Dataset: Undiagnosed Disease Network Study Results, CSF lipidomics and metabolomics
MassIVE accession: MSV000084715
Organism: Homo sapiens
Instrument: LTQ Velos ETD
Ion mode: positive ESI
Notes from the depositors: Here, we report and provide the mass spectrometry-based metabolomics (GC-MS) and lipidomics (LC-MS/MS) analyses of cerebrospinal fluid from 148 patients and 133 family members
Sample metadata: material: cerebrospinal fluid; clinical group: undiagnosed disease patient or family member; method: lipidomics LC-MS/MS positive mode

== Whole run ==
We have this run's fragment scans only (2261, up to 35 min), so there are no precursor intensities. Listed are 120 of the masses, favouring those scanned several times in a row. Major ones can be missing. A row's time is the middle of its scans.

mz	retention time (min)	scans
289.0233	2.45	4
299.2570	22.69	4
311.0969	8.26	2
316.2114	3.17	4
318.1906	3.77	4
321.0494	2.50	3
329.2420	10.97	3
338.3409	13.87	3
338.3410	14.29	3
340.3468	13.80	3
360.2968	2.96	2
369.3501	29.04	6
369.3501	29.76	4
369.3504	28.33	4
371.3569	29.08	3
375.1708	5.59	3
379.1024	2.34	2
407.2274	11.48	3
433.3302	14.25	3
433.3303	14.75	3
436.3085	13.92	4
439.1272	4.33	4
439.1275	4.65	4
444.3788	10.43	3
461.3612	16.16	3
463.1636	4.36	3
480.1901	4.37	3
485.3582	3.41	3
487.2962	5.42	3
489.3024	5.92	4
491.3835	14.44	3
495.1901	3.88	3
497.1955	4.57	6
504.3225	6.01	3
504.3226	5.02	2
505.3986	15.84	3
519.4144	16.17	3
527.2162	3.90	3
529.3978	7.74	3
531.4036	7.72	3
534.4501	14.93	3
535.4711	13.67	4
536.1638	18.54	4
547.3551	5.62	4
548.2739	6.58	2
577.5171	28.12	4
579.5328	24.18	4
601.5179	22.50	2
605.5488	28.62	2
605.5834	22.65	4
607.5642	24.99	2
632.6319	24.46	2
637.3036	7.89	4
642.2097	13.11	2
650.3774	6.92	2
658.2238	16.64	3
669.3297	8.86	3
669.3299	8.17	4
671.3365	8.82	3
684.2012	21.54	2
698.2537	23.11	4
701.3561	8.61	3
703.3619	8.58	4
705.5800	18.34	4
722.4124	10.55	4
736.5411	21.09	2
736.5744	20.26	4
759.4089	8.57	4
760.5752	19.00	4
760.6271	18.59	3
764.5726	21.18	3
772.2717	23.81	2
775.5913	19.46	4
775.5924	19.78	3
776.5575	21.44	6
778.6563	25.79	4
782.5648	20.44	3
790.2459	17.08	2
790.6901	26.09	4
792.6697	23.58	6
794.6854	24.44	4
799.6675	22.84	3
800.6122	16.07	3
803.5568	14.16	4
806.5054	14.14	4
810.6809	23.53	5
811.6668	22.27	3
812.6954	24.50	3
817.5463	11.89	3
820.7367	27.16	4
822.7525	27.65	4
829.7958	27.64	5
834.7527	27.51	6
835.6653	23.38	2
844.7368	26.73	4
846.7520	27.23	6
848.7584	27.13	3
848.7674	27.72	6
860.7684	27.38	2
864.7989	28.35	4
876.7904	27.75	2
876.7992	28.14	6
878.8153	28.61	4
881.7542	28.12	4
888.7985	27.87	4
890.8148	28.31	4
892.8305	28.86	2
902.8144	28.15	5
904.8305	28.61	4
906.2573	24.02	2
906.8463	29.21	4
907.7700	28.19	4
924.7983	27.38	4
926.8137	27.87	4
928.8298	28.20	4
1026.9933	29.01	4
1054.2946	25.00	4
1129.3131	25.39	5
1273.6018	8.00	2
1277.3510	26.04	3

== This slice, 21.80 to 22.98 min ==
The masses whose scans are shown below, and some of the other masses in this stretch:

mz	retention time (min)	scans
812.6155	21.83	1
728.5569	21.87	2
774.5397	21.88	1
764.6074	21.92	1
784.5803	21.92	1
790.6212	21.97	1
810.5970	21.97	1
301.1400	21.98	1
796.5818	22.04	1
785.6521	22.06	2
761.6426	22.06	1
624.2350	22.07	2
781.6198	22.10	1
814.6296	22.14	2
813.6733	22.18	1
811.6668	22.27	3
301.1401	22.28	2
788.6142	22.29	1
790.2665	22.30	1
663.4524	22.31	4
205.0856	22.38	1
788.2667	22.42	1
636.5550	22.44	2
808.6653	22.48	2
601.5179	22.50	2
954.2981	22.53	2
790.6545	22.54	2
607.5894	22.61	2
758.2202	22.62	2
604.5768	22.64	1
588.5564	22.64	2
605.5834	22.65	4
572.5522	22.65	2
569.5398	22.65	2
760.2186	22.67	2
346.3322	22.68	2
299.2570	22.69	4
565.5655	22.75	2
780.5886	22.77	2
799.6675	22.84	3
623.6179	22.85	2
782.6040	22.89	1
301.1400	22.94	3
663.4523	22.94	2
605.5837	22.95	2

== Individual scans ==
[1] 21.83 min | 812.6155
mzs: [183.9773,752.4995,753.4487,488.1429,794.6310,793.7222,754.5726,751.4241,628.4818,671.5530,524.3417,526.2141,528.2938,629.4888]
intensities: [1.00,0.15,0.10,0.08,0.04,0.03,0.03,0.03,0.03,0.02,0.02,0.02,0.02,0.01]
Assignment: Best ion formula, uncertain: C46H87NO8P+. This scan alone may not settle the call.

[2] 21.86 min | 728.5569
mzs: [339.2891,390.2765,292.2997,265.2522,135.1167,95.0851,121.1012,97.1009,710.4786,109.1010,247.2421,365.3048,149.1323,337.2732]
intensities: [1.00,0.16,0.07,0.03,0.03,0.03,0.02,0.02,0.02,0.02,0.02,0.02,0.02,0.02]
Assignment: C41H79NO7P+; most likely C41H78NO7P as [M+H]+. No structure assigned.
Annotated peaks: 390.2765: C20H41NO4P+; 339.2891: C21H39O3+; 292.2997: C20H38N+

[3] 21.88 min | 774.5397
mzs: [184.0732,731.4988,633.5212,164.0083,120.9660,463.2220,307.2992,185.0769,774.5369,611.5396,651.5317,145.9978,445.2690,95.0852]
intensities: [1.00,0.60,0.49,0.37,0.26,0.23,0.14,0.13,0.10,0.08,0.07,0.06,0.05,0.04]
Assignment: Formula only (level 4): ion C45H77NO7P+; adduct uncertain.
Annotated peaks: 774.5369: C45H77NO7P+ (precursor); 731.4988: C43H72O7P+ (C2H5N lost); 651.5317: C43H71O4+; 611.5396: C41H71O3+; 463.2220: C25H36O6P+; 445.2690: C23H42O6P+; 307.2992: C21H39O+; 184.0732: C5H15NO4P+; 95.0852: C7H11+

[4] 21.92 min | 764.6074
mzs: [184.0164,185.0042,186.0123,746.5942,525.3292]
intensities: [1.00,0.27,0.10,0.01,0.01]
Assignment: Best ion formula, uncertain: C42H85NO8P+. The selected precursor is its M+2 isotope peak.

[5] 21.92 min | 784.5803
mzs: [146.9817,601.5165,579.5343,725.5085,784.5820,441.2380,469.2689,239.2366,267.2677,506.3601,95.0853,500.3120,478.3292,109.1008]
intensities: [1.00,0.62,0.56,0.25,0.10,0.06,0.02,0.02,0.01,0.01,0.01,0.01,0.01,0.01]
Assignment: Best ion formula, uncertain: C42H84NNaO8P+. Class: Glycerophospholipids.
Annotated peaks: 784.5820: C42H84NNaO8P+ (precursor); 725.5085: C39H75NaO8P+ (C3H9N lost); 579.5343: C37H71O4+; 441.2380: C21H39NaO6P+; 146.9817: C2H5NaO4P+

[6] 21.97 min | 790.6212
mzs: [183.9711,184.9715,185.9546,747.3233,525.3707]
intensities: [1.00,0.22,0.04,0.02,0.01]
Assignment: Best ion formula, uncertain: C44H87NO8P+. The selected precursor is its M+2 isotope peak.

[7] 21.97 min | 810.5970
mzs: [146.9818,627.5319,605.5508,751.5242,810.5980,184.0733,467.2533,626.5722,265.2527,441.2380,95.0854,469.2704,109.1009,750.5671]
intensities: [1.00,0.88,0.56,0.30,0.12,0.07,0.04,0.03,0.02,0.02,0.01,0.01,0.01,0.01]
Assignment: The ion is C44H86NNaO8P+. This scan alone may not settle the call.
Annotated peaks: 810.5980: C44H86NNaO8P+ (precursor); 751.5242: C41H77NaO8P+ (C3H9N lost); 605.5508: C39H73O4+; 467.2533: C23H41NaO6P+; 146.9818: C2H5NaO4P+

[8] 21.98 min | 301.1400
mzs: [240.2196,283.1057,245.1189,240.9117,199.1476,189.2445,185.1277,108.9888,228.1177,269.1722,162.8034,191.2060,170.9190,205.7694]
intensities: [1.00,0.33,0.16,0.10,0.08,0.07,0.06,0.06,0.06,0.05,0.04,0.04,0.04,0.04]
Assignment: The ion is C16H22NaO4+. Another ion of the same compound would help confirm this.

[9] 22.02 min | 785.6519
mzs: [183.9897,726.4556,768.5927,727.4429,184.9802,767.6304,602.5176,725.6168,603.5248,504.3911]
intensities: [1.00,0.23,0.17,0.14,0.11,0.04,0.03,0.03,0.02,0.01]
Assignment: Best ion formula, uncertain: C45H90N2O6P+. This scan alone may not settle the call.

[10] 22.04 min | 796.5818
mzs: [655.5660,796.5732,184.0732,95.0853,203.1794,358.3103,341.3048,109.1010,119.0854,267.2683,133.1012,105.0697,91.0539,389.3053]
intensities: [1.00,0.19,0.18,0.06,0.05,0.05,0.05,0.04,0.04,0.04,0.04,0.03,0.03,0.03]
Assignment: The ion is C45H83NO8P+. Class: Glycerophospholipids.
Annotated peaks: 655.5660: C43H75O4+; 358.3103: C24H40NO+; 341.3048: C21H41O3+; 203.1794: C15H23+; 184.0732: C5H15NO4P+; 119.0854: C9H11+; 109.1010: C8H13+; 95.0853: C7H11+

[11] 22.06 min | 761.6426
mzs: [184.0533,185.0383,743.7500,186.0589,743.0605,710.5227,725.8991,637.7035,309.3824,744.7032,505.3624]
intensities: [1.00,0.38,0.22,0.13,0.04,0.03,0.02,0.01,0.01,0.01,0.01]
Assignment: Best ion formula, uncertain: C43H88N2O6P+. The selected precursor is its M+2 isotope peak.

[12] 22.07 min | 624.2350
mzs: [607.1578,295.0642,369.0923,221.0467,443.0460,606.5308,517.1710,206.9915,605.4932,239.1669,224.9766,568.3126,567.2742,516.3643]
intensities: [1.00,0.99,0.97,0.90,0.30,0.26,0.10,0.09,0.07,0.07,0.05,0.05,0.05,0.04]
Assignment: Reads as siloxane background ion. This scan alone may not settle the call.

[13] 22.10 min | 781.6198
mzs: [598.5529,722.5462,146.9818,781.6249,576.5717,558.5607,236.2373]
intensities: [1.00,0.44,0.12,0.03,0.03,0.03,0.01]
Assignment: C43H87N2NaO6P+; most likely C43H87N2O6P as [M+Na]+. No structure assigned.
Annotated peaks: 781.6249: C43H87N2NaO6P+ (precursor); 722.5462: C40H78NNaO6P+ (C3H9N lost); 146.9818: C2H5NaO4P+

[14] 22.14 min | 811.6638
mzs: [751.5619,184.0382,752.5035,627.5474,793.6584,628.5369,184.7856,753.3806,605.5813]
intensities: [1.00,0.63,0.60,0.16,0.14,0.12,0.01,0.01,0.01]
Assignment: Best ion formula, uncertain: C47H92N2O6P+. This scan alone may not settle the call. Much of the strong signal is not assigned to this ion.

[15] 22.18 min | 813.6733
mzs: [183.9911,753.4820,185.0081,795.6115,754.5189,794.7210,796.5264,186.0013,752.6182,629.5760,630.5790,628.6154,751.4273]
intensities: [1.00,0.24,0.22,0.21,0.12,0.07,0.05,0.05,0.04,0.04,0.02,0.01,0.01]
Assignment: A weak lead: SM 42:3;O2, C47H91N2O6P, [M+H]+. The selected precursor is its M+2 isotope peak.

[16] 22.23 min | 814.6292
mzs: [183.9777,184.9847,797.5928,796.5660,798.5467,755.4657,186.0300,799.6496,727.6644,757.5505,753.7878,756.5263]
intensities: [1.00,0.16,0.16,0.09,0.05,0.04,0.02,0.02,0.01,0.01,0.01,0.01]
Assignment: The ion is C46H89NO8P+. This scan alone may not settle the call.

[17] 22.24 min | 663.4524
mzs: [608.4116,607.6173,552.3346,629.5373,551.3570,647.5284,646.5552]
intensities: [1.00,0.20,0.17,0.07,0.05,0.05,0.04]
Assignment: Likely Tris(2,4-di-tert-butylphenyl)phosphate, CC(C)(C)c1ccc(OP(=O)(Oc2ccc(C(C)(C)C)cc2C(C)(C)C)Oc2ccc(C(C)(C)C)cc2C(C)(C)C)c(C(C)(C)C)c1 (C42H63O4P, [M+H]+). Class: Organic phosphoric acids and derivatives. This scan alone may not settle the call.
Possible structures for C42H63O4P [M+H]+ (probability): Tris(2,4-di-tert-butylphenyl)phosphate, CC(C)(C)c1ccc(OP(=O)(Oc2ccc(C(C)(C)C)cc2C(C)(C)C)Oc2ccc(C(C)(C)C)cc2C(C)(C)C)c(C(C)(C)C)c1 (77%); none of these (23%)
Annotated peaks: 552.3346: C34H49O4P+•

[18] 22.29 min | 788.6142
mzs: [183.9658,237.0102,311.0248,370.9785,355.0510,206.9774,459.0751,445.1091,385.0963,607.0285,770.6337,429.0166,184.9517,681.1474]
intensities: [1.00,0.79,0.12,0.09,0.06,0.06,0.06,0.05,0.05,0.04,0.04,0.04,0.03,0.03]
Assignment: Best ion formula, uncertain: C44H87NO8P+.

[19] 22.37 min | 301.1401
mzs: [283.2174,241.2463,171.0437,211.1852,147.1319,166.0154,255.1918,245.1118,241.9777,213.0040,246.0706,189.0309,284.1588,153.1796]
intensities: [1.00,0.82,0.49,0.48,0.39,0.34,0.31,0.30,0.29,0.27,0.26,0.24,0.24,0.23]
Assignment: The ion is C16H22NaO4+. Another ion of the same compound would help confirm this.

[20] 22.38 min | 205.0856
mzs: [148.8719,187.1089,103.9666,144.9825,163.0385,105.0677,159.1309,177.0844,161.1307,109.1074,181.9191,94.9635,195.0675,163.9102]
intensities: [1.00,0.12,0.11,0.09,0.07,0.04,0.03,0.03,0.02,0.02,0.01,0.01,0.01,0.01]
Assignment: Best ion formula, uncertain: C12H13O3+. This scan alone may not settle the call. Much of the strong signal is not assigned to this ion.

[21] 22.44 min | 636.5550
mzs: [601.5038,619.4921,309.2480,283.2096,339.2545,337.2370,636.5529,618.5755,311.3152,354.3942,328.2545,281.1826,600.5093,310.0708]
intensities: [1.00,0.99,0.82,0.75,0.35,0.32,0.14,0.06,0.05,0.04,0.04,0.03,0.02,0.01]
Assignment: Best ion formula, uncertain: C39H74NO5+.

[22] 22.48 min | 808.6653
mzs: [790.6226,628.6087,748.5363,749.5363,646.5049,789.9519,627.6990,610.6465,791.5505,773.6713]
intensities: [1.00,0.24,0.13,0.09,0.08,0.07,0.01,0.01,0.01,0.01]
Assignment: Best ion formula, uncertain: C48H90NO8+. Much of the strong signal is not assigned to this ion.

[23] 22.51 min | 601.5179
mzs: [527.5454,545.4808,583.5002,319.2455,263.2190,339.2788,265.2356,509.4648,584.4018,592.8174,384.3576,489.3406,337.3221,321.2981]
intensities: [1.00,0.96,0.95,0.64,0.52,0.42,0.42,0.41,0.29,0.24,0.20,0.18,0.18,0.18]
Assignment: Best ion formula, uncertain: C39H69O4+. This scan alone may not settle the call. Much of the strong signal is not assigned to this ion.

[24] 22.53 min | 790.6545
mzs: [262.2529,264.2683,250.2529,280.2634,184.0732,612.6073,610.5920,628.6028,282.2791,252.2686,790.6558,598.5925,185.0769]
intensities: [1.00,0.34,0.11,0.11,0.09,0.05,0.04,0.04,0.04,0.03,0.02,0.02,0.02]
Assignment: A weak lead: HexCer 42:3;O2, C48H89NO8, [M+H-H2O]+.
Annotated peaks: 790.6558: C48H88NO7+ (precursor); 628.6028: C42H78NO2+; 612.6073: C42H78NO+; 610.5920: C42H76NO+; 280.2634: C18H34NO+; 264.2683: C18H34N+; 262.2529: C18H32N+; 250.2529: C17H32N+

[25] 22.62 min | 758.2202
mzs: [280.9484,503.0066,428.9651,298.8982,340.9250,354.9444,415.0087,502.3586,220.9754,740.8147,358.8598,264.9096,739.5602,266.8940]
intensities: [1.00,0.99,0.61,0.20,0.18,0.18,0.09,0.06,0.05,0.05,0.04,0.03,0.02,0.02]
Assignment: Reads as siloxane background ion. This scan alone may not settle the call.

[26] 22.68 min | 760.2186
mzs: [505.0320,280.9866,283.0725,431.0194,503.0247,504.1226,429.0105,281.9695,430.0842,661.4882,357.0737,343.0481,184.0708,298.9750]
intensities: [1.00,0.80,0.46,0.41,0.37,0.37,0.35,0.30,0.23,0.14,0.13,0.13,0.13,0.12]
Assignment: Reads as siloxane background ion. This scan alone may not settle the call.

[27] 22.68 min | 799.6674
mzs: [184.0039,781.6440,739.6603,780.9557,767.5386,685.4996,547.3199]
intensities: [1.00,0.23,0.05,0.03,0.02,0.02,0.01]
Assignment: Probably SM 41:2;O2, C46H91N2O6P, as [M+H]+. This scan alone may not settle the call.
Annotated peaks: 184.0039: C6H5N2O3P+•

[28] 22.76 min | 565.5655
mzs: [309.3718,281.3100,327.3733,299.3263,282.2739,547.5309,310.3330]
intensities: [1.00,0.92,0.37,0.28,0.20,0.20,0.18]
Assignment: The ion is C36H73N2O2+. This scan alone may not settle the call.

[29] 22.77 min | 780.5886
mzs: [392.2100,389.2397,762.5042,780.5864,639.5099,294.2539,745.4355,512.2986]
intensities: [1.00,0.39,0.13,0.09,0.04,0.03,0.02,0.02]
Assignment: A weak lead: PE 40:3, C45H84NO8P, [M+H-H2O]+.
Annotated peaks: 780.5864: C45H83NO7P+ (precursor); 392.2100: C22H33O4P+•

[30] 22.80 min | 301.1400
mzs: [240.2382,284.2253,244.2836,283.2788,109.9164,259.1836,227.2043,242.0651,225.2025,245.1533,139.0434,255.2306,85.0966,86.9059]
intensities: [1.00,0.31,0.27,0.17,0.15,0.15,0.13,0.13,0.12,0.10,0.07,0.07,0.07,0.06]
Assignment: The ion is C16H22NaO4+. Another ion of the same compound would help confirm this.

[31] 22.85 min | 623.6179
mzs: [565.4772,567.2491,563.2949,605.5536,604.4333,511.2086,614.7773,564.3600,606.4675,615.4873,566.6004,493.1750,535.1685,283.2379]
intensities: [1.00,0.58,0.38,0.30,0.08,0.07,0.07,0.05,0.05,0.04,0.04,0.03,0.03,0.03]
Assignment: Reads as inorganic or metal-containing ion. This scan alone may not settle the call.

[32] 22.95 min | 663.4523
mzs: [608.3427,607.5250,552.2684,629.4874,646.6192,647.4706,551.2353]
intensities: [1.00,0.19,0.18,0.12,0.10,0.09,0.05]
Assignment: The ion is C42H64O4P+. This scan alone may not settle the call. Much of the strong signal is not assigned to this ion.

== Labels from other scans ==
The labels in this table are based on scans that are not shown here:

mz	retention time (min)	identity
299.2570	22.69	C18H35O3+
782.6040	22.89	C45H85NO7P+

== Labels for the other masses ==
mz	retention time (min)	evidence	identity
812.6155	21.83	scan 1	tentatively C46H87NO8P+
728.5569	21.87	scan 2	probably C41H78NO7P [M+H]+
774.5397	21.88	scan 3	C45H77NO7P+
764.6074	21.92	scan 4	perhaps an isotope peak of C42H85NO8P+
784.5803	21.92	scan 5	tentatively C42H84NNaO8P+
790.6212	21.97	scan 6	perhaps an isotope peak of C44H87NO8P+
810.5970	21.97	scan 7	probably C44H86NNaO8P+
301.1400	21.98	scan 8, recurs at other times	probably C16H22NaO4+ (perhaps background, or a peak's tail)
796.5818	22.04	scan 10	C45H83NO8P+
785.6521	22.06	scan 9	tentatively C45H90N2O6P+
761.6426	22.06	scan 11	perhaps an isotope peak of C43H88N2O6P+
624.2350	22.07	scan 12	probably a siloxane background ion
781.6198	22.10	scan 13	probably C43H87N2O6P [M+Na]+
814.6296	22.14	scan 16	probably C46H89NO8P+
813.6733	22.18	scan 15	perhaps an isotope peak of C47H92N2O6P+
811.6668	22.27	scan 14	tentatively C47H92N2O6P+ (the spectrum may be mixed)
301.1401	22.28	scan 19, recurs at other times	probably C16H22NaO4+ (perhaps background, or a peak's tail)
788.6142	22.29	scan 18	tentatively C44H87NO8P+
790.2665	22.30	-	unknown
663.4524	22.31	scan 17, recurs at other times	likely Tris(2,4-di-tert-butylphenyl)phosphate, C42H63O4P [M+H]+, usually a lab contaminant (perhaps background, or a peak's tail)
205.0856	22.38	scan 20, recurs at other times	tentatively C12H13O3+ (the spectrum may be mixed) (perhaps background, or a peak's tail)
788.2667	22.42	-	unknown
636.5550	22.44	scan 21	tentatively C39H74NO5+
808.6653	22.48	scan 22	tentatively C48H90NO8+ (the spectrum may be mixed)
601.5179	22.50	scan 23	tentatively C39H69O4+ (the spectrum may be mixed)
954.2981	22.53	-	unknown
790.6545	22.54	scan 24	tentatively HexCer 42:3;O2, C48H89NO8 [M+H-H2O]+
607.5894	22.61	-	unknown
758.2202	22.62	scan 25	probably a siloxane background ion
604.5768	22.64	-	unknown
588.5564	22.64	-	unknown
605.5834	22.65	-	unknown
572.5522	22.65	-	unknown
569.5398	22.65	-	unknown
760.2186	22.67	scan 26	probably a siloxane background ion
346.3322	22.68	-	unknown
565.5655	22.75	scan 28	probably C36H73N2O2+
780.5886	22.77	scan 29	tentatively PE 40:3, C45H84NO8P [M+H-H2O]+
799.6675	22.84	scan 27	likely SM 41:2;O2, C46H91N2O6P [M+H]+
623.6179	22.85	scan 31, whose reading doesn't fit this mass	unknown
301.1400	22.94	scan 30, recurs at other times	probably C16H22NaO4+ (perhaps background, or a peak's tail)
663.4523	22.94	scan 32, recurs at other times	probably C42H64O4P+ (the spectrum may be mixed) (perhaps background, or a peak's tail)
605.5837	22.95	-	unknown